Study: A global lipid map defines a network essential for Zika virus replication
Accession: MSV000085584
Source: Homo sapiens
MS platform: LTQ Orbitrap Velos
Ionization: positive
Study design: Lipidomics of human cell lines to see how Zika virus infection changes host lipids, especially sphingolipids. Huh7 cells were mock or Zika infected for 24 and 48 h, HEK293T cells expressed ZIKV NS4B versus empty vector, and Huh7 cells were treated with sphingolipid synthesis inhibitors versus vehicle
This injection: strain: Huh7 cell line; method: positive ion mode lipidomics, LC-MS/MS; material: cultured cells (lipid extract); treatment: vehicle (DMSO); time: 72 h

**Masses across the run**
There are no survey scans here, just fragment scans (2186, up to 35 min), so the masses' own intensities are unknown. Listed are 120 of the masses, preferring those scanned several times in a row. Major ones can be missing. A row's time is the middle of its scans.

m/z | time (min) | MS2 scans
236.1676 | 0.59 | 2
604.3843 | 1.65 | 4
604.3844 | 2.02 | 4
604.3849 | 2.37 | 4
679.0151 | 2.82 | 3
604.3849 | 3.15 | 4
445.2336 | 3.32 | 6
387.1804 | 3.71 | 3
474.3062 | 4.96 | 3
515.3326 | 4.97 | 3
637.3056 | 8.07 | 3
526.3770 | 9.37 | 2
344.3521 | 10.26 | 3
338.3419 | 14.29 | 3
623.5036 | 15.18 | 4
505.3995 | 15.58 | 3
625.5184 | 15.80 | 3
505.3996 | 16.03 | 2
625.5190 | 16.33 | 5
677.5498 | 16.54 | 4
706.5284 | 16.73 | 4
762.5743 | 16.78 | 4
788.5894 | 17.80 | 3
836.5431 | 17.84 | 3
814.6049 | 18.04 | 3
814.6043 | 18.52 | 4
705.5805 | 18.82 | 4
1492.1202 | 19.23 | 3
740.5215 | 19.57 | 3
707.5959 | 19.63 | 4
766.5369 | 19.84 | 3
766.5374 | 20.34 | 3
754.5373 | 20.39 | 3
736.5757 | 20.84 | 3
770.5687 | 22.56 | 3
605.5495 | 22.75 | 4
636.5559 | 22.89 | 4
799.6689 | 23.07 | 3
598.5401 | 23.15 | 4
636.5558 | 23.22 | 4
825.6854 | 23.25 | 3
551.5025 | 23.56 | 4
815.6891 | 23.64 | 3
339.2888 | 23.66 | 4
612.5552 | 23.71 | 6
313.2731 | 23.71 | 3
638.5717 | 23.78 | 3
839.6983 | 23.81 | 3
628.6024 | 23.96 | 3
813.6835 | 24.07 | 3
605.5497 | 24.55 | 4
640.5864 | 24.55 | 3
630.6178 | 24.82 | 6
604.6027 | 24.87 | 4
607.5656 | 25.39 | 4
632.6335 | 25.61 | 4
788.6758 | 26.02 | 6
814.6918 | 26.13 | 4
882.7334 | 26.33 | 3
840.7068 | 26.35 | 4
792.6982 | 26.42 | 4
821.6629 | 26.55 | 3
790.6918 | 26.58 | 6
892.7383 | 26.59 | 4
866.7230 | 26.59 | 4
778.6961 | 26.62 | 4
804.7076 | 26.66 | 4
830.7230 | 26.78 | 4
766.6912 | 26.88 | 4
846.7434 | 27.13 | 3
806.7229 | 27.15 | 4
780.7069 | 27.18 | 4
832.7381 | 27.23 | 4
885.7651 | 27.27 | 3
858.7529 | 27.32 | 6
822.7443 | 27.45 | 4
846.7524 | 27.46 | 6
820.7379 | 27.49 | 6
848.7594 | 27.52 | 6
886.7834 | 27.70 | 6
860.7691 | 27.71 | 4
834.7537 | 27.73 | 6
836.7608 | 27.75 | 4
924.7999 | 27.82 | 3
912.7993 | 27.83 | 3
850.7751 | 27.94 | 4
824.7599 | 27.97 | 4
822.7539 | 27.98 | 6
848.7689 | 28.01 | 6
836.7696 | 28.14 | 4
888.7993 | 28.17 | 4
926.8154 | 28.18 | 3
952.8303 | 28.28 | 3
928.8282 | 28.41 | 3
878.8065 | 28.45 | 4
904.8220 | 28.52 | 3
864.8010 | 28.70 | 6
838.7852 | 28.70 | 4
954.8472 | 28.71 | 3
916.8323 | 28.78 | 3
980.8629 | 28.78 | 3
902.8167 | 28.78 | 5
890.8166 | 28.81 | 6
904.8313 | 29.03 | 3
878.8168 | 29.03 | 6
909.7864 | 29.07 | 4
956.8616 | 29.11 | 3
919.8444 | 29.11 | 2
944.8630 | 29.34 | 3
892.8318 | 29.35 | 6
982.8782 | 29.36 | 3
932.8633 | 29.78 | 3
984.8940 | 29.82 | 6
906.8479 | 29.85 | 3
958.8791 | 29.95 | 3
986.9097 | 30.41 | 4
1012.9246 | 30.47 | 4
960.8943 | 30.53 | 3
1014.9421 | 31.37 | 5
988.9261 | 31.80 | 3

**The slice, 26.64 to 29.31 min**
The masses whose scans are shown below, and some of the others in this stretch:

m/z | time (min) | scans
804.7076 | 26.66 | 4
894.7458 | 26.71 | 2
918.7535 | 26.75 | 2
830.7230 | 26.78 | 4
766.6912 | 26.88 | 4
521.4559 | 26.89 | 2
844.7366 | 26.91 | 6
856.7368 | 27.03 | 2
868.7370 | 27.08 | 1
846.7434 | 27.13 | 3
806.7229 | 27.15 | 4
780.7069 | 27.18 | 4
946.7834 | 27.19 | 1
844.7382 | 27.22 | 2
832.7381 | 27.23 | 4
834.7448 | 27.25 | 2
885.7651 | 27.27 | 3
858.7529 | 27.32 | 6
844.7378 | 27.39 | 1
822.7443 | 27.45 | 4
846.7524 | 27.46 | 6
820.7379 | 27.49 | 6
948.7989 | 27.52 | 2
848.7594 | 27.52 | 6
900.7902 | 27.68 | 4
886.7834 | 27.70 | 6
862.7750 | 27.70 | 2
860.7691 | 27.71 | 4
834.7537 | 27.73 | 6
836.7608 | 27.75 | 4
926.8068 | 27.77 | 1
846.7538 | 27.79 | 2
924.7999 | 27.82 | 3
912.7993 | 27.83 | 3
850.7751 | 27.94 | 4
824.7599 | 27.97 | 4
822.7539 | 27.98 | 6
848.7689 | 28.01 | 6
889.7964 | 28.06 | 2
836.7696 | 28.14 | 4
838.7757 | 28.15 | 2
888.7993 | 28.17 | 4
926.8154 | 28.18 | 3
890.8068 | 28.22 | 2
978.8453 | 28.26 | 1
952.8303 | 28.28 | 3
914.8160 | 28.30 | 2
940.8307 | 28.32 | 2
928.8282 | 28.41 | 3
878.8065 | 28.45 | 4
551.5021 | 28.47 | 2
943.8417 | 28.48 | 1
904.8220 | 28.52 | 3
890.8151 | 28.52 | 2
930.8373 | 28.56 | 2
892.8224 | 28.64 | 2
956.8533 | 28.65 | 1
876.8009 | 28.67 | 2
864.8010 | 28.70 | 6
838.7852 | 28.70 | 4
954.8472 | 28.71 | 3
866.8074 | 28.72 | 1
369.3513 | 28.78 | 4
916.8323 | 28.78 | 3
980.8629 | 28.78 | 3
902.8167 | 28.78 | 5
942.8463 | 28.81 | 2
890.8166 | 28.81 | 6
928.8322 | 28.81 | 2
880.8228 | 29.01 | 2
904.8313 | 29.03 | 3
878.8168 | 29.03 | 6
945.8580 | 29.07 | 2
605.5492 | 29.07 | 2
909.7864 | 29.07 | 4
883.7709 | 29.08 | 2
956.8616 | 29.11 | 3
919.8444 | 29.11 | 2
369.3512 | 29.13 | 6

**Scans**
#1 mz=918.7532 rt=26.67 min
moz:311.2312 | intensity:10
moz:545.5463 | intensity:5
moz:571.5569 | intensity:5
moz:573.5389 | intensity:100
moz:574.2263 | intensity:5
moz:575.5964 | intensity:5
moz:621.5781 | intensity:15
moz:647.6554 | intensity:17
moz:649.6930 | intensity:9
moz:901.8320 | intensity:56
Best ion formula, uncertain: C59H100NO6+.
Peaks:
- m/z 573.5389 C42H69+

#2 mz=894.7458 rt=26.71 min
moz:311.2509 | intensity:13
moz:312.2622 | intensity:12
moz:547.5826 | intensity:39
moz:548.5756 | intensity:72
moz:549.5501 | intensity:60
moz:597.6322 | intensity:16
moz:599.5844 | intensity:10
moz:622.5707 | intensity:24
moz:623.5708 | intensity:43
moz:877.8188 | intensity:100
Best ion formula, uncertain: C57H98NO6+. The selected precursor is its M+2 isotope peak.

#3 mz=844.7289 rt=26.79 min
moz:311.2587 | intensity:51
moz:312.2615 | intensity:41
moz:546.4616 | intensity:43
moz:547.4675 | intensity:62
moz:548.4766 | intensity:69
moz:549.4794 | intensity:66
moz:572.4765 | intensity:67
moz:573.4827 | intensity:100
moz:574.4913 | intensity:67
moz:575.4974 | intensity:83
Best ion formula, uncertain: C53H96NO6+. The selected precursor is its M+2 isotope peak.

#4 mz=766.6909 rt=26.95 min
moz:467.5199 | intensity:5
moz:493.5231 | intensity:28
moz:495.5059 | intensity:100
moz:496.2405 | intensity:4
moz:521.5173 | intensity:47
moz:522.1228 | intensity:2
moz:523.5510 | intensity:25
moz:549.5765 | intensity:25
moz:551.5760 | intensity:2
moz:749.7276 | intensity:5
Best ion formula, uncertain: C47H92NO6+. This scan alone may not settle the call.

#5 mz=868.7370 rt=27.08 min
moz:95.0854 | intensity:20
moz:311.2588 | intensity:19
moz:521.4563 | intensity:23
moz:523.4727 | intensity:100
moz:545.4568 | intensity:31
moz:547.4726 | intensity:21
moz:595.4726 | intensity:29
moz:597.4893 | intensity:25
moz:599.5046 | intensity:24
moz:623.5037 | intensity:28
[M+NH4]+ of TG 52:6, C55H94O6 (rule-based lipid annotation).
Peaks:
- m/z 95.0854 C7H11+
- m/z 311.2588 C19H35O3+
- m/z 521.4563 C33H61O4+
- m/z 523.4727 C33H63O4+
- m/z 545.4568 C35H61O4+
- m/z 547.4726 C35H63O4+
- m/z 595.4726 C39H63O4+
- m/z 597.4893 C39H65O4+
- m/z 599.5046 C39H67O4+
- m/z 623.5037 C41H67O4+

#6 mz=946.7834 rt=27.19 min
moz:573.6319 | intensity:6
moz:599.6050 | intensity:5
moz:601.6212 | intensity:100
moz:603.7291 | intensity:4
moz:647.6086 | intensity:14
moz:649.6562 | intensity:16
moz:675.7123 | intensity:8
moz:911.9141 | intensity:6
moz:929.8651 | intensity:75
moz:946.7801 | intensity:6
Best ion formula, uncertain: C61H104NO6+.

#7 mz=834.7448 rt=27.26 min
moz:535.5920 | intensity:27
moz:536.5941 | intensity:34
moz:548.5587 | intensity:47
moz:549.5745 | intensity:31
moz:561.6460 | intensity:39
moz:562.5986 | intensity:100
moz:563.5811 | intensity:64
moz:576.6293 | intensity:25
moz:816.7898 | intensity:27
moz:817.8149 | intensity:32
Best ion formula, uncertain: C52H98NO6+. The selected precursor is its M+2 isotope peak.

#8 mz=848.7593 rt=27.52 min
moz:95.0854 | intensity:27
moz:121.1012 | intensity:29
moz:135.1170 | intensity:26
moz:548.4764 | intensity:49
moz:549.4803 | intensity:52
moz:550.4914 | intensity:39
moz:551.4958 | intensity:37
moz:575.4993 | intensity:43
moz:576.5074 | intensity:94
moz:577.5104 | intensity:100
Best ion formula, uncertain: C53H100NO6+. The selected precursor is its M+2 isotope peak.

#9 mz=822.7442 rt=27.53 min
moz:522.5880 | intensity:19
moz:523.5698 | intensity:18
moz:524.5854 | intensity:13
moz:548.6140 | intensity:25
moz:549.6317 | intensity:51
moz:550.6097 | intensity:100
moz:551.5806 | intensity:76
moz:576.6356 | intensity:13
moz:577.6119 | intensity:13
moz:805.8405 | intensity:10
Best ion formula, uncertain: C51H98NO6+. The selected precursor is its M+2 isotope peak.

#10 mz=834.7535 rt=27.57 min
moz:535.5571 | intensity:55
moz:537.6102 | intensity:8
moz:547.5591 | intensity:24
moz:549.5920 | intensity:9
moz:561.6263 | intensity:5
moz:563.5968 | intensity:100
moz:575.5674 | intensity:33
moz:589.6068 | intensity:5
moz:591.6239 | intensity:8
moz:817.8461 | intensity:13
The ion is C52H100NO6+. This scan alone may not settle the call.

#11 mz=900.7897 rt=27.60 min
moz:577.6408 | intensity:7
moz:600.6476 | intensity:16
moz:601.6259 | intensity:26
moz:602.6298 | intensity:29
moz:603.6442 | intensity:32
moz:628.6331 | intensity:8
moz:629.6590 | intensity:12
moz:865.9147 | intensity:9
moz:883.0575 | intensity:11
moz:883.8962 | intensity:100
Best ion formula, uncertain: C57H104NO6+. The selected precursor is its M+2 isotope peak.

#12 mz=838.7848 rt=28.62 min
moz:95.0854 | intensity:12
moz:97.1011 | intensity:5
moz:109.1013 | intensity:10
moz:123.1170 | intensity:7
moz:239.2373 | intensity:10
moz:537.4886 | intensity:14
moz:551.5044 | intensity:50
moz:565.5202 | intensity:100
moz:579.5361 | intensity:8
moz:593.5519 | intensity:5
[M+NH4]+ of TG 49:0, C52H100O6 (rule-based lipid annotation). Only the total of carbons and double bonds is known.
Peaks:
- m/z 95.0854 C7H11+
- m/z 97.1011 C7H13+
- m/z 109.1013 C8H13+
- m/z 123.1170 C9H15+
- m/z 239.2373 C16H31O+
- m/z 537.4886 C34H65O4+
- m/z 551.5044 C35H67O4+
- m/z 565.5202 C36H69O4+
- m/z 579.5361 C37H71O4+
- m/z 593.5519 C38H73O4+

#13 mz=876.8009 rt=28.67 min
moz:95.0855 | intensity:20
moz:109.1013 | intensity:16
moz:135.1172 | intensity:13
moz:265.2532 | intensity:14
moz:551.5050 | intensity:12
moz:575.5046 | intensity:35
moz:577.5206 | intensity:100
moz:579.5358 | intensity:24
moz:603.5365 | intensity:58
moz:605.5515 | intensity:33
triacylglycerol; TG 52:2; C55H102O6; [M+NH4]+.
Peaks:
- m/z 95.0855 C7H11+
- m/z 109.1013 C8H13+
- m/z 135.1172 C10H15+
- m/z 265.2532 C18H33O+
- m/z 551.5050 C35H67O4+
- m/z 575.5046 C37H67O4+
- m/z 577.5206 C37H69O4+
- m/z 579.5358 C37H71O4+
- m/z 603.5365 C39H71O4+
- m/z 605.5515 C39H73O4+

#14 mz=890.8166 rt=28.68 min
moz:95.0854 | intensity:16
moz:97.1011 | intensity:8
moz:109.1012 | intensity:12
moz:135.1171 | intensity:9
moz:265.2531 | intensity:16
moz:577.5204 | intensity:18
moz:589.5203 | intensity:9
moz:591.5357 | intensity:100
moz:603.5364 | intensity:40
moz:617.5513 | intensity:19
Lipid: TG 53:2 (C56H104O6, [M+NH4]+).
Peaks:
- m/z 95.0854 C7H11+
- m/z 97.1011 C7H13+
- m/z 109.1012 C8H13+
- m/z 135.1171 C10H15+
- m/z 265.2531 C18H33O+
- m/z 577.5204 C37H69O4+
- m/z 589.5203 C38H69O4+
- m/z 591.5357 C38H71O4+
- m/z 603.5364 C39H71O4+
- m/z 617.5513 C40H73O4+

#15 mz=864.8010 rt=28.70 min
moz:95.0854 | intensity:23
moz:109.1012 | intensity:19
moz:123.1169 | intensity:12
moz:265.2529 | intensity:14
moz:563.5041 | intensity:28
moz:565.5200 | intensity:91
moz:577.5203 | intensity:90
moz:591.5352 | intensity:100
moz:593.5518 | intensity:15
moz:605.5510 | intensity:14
[M+NH4]+ of TG 51:1, C54H102O6 (rule-based lipid annotation).
Peaks:
- m/z 95.0854 C7H11+
- m/z 109.1012 C8H13+
- m/z 123.1169 C9H15+
- m/z 265.2529 C18H33O+
- m/z 563.5041 C36H67O4+
- m/z 565.5200 C36H69O4+
- m/z 577.5203 C37H69O4+
- m/z 591.5352 C38H71O4+
- m/z 593.5518 C38H73O4+
- m/z 605.5510 C39H73O4+

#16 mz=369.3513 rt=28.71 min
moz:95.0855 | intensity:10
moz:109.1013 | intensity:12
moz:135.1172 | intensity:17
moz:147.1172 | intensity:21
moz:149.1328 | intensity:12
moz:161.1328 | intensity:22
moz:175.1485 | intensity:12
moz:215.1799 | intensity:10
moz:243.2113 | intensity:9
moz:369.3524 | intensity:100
The ion is C27H45+. Class: Steroids and steroid derivatives.
Peaks:
- m/z 95.0855 C7H11+
- m/z 109.1013 C8H13+
- m/z 135.1172 C10H15+
- m/z 147.1172 C11H15+
- m/z 149.1328 C11H17+
- m/z 161.1328 C12H17+
- m/z 175.1485 C13H19+
- m/z 215.1799 C16H23+
- m/z 243.2113 C18H27+
- m/z 369.3524 C27H45+ (precursor)

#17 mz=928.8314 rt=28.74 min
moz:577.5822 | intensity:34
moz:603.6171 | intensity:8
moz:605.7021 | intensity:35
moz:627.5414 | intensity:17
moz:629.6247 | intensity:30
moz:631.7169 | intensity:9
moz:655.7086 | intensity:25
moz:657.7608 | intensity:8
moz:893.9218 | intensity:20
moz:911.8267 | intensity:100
The ion is C59H110NO6+. Class: Glycerolipids.
Peaks:
- m/z 629.6247 C43H81O2+
- m/z 911.8267 C59H109NO5+•

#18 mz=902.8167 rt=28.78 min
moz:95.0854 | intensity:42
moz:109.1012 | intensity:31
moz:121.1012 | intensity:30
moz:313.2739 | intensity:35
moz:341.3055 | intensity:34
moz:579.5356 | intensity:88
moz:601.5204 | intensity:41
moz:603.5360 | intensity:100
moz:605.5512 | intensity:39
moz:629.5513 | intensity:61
Level 3: TG 54:3 | C57H104O6 | [M+NH4]+.
Peaks:
- m/z 95.0854 C7H11+
- m/z 109.1012 C8H13+
- m/z 121.1012 C9H13+
- m/z 313.2739 C19H37O3+
- m/z 341.3055 C21H41O3+
- m/z 579.5356 C37H71O4+
- m/z 601.5204 C39H69O4+
- m/z 603.5360 C39H71O4+
- m/z 605.5512 C39H73O4+
- m/z 629.5513 C41H73O4+

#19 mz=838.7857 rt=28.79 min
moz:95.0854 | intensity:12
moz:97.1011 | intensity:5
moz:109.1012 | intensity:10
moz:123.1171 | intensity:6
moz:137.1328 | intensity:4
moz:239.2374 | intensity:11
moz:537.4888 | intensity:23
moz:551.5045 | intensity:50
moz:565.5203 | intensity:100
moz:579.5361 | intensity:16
triacylglycerol; TG 49:0; C52H100O6; [M+NH4]+. Sum composition; the individual chains are not resolved.
Peaks:
- m/z 95.0854 C7H11+
- m/z 97.1011 C7H13+
- m/z 109.1012 C8H13+
- m/z 123.1171 C9H15+
- m/z 137.1328 C10H17+
- m/z 239.2374 C16H31O+
- m/z 537.4888 C34H65O4+
- m/z 551.5045 C35H67O4+
- m/z 565.5203 C36H69O4+
- m/z 579.5361 C37H71O4+

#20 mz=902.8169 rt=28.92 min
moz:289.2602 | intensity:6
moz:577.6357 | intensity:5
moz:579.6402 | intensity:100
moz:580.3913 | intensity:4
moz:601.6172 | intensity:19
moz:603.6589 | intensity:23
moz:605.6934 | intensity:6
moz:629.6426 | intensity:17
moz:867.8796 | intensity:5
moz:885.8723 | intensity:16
The ion is C57H108NO6+.

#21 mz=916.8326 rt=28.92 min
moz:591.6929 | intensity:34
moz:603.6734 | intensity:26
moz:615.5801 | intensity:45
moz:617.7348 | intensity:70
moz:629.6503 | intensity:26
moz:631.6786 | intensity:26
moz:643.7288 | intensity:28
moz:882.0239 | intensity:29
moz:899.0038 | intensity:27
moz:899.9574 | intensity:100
Best ion formula, uncertain: C58H110NO6+.

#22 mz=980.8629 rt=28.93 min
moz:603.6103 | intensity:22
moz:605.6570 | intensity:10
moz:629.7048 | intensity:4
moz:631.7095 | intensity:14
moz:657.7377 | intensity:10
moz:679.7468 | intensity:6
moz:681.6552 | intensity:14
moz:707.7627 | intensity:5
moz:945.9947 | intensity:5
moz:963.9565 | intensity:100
Best ion formula, uncertain: C63H114NO6+. Some main peaks are unassigned, so the spectrum may be mixed.

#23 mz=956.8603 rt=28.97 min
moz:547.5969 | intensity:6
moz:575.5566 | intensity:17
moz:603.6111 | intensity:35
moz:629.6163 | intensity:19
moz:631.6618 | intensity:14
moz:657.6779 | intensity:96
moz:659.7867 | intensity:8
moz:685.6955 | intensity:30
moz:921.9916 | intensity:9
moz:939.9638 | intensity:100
Best ion formula, uncertain: C61H114NO6+.

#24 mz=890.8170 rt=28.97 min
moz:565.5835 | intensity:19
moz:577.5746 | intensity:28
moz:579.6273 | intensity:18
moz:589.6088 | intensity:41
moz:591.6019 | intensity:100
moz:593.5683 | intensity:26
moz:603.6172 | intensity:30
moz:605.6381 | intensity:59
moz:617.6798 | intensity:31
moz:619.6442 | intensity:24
Best ion formula, uncertain: C56H108NO6+.

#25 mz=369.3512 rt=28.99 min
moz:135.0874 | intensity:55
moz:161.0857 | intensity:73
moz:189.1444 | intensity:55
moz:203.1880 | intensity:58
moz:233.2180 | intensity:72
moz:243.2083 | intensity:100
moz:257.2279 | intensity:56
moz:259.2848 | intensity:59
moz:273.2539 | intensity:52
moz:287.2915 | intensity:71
The ion is C27H45+. This scan alone may not settle the call. Some main peaks are unassigned, so the spectrum may be mixed.

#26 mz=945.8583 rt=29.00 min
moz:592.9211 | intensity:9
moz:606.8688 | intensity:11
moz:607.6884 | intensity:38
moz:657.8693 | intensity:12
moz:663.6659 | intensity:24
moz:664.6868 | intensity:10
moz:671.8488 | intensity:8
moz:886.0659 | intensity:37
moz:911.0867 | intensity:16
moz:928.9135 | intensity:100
Best ion formula, uncertain: C59H113N2O6+. Another ion of the same compound would help confirm this. Some main peaks are unassigned, so the spectrum may be mixed.

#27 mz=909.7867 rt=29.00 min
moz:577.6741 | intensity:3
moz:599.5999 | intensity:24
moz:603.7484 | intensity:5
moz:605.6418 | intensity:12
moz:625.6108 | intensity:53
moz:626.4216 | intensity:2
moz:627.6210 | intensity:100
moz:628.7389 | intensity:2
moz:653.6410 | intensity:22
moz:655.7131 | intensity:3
The ion is C57H106NaO6+. This scan alone may not settle the call.

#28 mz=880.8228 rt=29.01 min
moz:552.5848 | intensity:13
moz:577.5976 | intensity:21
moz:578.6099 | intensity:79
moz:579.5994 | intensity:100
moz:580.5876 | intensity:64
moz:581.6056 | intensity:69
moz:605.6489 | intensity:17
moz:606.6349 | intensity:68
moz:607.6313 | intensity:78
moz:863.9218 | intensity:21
Best ion formula, uncertain: C55H108NO6+. The selected precursor is its M+2 isotope peak.

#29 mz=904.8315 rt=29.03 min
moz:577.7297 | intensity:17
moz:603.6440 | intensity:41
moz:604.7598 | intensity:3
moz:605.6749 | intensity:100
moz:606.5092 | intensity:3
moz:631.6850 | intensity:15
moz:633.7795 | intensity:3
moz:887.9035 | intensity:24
Best ion formula, uncertain: C57H110NO6+.

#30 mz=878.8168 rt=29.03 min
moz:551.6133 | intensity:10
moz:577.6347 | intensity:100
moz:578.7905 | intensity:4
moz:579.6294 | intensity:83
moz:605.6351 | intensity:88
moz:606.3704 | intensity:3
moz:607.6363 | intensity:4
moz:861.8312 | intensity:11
Best ion formula, uncertain: C55H108NO6+.

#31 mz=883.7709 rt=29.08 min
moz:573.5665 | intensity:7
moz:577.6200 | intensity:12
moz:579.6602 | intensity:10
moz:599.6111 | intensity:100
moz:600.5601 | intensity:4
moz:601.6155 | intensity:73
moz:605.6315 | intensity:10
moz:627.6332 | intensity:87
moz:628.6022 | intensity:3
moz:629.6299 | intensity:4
The ion is C55H104NaO6+. This scan alone may not settle the call.

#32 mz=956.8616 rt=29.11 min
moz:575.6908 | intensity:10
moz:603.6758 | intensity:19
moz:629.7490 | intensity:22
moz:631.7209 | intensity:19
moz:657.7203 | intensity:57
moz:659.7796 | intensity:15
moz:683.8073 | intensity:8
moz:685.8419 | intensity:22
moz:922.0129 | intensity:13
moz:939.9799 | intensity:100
Best ion formula, uncertain: C61H114NO6+.

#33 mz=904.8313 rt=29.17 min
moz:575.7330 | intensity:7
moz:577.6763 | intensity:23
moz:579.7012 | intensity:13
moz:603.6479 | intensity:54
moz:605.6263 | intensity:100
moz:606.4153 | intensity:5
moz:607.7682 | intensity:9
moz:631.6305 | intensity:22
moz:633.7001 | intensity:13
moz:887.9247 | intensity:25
Best ion formula, uncertain: C57H110NO6+.

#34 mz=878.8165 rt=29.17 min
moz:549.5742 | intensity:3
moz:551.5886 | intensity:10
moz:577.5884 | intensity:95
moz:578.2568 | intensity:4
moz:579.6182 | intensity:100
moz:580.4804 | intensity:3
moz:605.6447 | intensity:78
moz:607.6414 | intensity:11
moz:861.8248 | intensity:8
Best ion formula, uncertain: C55H108NO6+.

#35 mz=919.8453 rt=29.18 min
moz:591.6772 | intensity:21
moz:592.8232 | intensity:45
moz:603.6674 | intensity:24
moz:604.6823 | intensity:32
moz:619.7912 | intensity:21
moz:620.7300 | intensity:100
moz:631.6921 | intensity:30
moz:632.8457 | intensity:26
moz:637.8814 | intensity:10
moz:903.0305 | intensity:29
Best ion formula, uncertain: C57H111N2O6+. Another ion of the same compound would help confirm this.

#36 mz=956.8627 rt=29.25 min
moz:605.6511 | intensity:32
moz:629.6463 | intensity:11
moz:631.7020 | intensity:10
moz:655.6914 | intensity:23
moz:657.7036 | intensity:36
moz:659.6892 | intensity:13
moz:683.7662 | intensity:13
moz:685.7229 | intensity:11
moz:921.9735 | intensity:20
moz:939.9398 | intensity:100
Best ion formula, uncertain: C61H114NO6+.

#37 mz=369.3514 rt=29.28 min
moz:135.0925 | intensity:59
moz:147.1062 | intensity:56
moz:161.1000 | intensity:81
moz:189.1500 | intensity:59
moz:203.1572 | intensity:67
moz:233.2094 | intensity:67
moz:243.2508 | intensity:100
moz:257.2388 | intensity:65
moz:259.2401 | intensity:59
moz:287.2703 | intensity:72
The ion is C27H45+. This scan alone may not settle the call. Some main peaks are unassigned, so the spectrum may be mixed.

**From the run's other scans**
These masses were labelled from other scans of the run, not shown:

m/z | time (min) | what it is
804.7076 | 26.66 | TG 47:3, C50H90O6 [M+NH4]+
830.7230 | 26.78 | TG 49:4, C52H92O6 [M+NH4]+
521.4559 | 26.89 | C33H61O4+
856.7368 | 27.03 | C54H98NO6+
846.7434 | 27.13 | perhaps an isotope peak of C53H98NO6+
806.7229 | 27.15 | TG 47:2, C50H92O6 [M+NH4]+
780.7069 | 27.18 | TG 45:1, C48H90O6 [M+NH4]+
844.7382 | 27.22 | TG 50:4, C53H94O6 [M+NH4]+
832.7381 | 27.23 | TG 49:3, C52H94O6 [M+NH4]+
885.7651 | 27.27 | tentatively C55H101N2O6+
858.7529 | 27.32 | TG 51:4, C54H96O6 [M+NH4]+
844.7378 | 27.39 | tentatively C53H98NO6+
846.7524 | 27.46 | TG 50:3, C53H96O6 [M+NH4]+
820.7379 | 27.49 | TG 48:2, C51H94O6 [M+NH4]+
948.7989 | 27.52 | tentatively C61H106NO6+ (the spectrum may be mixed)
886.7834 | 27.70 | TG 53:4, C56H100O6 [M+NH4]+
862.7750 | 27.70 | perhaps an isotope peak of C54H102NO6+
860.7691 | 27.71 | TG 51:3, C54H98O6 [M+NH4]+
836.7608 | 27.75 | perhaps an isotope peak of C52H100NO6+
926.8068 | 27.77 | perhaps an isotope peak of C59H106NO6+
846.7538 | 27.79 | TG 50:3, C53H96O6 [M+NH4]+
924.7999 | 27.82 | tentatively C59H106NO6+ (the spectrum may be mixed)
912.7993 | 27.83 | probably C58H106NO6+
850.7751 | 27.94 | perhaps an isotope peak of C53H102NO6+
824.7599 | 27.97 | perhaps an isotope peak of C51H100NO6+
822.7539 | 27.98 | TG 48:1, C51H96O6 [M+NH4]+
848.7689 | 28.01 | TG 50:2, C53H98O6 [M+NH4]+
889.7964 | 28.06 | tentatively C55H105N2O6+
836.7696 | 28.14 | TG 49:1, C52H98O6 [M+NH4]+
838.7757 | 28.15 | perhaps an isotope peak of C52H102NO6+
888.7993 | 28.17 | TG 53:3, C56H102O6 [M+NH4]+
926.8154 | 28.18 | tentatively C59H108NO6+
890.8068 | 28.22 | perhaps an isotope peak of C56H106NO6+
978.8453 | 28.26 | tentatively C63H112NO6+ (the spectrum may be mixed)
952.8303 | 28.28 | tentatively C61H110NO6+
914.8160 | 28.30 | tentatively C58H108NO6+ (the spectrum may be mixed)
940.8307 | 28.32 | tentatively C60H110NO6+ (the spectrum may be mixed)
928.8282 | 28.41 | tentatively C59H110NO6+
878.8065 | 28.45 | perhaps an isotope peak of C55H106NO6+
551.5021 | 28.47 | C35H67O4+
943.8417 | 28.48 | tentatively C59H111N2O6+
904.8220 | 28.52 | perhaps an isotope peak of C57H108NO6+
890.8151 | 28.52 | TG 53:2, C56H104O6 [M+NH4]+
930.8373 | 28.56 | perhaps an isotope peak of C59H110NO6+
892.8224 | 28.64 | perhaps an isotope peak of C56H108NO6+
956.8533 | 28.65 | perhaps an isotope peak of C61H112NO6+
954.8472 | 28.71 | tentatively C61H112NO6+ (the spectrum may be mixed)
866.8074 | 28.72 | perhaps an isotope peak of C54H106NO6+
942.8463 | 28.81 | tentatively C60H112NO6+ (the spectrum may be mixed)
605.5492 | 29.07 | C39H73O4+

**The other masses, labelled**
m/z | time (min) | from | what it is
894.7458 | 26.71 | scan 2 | perhaps an isotope peak of C57H98NO6+
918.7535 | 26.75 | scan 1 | tentatively C59H100NO6+
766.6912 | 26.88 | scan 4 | tentatively C47H92NO6+
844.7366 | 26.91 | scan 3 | perhaps an isotope peak of C53H96NO6+
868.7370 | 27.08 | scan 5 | TG 52:6, C55H94O6 [M+NH4]+
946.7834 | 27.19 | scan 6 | tentatively C61H104NO6+
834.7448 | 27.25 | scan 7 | perhaps an isotope peak of C52H98NO6+
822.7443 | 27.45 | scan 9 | perhaps an isotope peak of C51H98NO6+
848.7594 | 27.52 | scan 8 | perhaps an isotope peak of C53H100NO6+
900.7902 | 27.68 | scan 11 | perhaps an isotope peak of C57H104NO6+
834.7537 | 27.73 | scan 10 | probably C52H100NO6+
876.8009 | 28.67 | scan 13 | TG 52:2, C55H102O6 [M+NH4]+
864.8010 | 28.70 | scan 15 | TG 51:1, C54H102O6 [M+NH4]+
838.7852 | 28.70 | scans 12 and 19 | TG 49:0, C52H100O6 [M+NH4]+
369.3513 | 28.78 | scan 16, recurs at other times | C27H45+ (perhaps background, or a peak's tail)
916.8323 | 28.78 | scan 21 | tentatively C58H110NO6+
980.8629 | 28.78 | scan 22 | tentatively C63H114NO6+ (the spectrum may be mixed)
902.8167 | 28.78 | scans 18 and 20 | TG 54:3, C57H104O6 [M+NH4]+
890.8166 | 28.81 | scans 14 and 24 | TG 53:2, C56H104O6 [M+NH4]+
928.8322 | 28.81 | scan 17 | C59H110NO6+
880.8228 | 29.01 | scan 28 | perhaps an isotope peak of C55H108NO6+
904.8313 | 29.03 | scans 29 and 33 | tentatively C57H110NO6+
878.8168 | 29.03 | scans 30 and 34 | tentatively C55H108NO6+
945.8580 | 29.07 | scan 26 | tentatively C59H113N2O6+ (the spectrum may be mixed)
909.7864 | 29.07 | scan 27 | probably C57H106NaO6+
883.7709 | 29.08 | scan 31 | probably C55H104NaO6+
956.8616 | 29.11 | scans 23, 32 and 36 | tentatively C61H114NO6+
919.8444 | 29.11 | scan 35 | tentatively C57H111N2O6+
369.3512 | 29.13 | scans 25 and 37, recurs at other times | probably C27H45+ (the spectrum may be mixed) (perhaps background, or a peak's tail)